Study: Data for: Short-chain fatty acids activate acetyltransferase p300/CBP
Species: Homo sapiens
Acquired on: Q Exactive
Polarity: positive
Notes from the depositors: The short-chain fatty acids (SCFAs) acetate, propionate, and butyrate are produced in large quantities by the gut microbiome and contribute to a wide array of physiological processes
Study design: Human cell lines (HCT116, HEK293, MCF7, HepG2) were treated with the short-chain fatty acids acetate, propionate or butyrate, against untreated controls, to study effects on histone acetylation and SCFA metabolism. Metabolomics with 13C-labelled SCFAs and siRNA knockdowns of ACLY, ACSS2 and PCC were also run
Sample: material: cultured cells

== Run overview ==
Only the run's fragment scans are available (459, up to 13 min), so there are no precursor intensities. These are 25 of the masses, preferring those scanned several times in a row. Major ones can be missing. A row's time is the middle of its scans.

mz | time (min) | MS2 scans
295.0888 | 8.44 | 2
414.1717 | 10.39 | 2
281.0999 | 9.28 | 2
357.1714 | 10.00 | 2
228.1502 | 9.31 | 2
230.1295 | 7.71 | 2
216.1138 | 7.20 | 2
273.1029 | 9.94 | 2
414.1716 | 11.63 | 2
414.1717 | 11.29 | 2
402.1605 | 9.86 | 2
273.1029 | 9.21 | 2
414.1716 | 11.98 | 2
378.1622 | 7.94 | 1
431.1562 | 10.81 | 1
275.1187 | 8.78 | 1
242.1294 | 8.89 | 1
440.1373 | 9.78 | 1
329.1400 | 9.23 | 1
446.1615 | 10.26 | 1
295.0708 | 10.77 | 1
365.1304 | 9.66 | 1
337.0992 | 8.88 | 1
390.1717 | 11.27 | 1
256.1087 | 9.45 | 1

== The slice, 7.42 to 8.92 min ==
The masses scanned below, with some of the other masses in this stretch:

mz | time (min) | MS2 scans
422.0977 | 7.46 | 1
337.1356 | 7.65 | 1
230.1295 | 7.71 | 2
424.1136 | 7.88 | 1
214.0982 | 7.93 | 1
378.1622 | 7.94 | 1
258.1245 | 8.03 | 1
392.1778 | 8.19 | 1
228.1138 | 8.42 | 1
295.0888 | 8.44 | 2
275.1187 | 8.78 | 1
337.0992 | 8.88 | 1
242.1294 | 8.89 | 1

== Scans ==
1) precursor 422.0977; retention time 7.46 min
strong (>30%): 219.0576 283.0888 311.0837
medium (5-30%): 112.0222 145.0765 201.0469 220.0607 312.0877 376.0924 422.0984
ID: Precursor ion composition C15H14F2N9O2S+; no structure assigned.
Assigned peaks: 145.0765: C9H9N2+; 376.0924: C14H12F2N9S+ (CH2O2 lost); 422.0984: precursor

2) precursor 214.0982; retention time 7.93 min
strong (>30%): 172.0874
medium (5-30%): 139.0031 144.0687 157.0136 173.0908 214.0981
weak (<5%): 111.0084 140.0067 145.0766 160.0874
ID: Ion C12H12N3O+, likely [M+H]+ of C12H11N3O; structure open.
Candidates for C12H11N3O [M+H]+, with the chance of each: 11% 1,2,3,5-tetrahydro-[1,4]diazepino[2,3-c]quinolin-4-one, O=C1CCNc2c(cnc3ccccc23)N1; 89% something else
Assigned peaks: 144.0687: C9H8N2+•; 172.0874: C10H10N3+ (C2H2O lost); 214.0981: precursor

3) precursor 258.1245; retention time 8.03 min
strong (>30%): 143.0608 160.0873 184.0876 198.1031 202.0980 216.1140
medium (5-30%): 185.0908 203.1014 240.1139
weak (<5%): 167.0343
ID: Ion C14H16N3O2+, likely [M+H]+ of C14H15N3O2; structure open.
Assigned peaks: 143.0608: C9H7N2+ (C5H9NO2 lost); 160.0873: C9H10N3+ (C5H6O2 lost); 184.0876: C11H10N3+ (C3H6O2 lost); 198.1031: C12H12N3+ (C2H4O2 lost); 202.0980: C11H12N3O+ (C3H4O lost); 216.1140: C12H14N3O+ (C2H2O lost); 240.1139: C14H14N3O+ (H2O lost)

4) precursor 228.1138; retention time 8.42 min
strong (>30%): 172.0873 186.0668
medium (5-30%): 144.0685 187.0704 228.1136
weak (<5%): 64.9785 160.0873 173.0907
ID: Ion C13H14N3O+, likely [M+H]+ of C13H13N3O; structure open.
Candidates for C13H13N3O [M+H]+, with the chance of each: 36% CC1CNc2c(cnc3ccccc23)NC1=O; 64% something else
Assigned peaks: 172.0873: C10H10N3+ (C3H4O lost); 186.0668: C10H8N3O+ (C3H6 lost); 228.1136: precursor

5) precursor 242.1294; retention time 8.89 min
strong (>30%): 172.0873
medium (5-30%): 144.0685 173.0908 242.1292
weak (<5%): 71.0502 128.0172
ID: Ion C14H16N3O+, likely [M+H]+ of C14H15N3O; structure open.
Assigned peaks: 144.0685: C9H8N2+•; 172.0873: C10H10N3+ (C4H6O lost); 242.1292: precursor

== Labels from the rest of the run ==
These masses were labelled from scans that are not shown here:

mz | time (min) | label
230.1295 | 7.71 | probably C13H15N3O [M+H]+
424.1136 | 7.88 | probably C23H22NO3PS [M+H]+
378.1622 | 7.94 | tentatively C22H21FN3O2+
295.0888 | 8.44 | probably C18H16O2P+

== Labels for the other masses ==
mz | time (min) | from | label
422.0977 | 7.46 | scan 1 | C15H14F2N9O2S+
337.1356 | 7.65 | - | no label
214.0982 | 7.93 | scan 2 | probably C12H11N3O [M+H]+
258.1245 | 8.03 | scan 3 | probably C14H15N3O2 [M+H]+
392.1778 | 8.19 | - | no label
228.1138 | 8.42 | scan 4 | probably C13H13N3O [M+H]+
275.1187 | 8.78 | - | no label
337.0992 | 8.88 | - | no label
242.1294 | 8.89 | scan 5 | probably C14H15N3O [M+H]+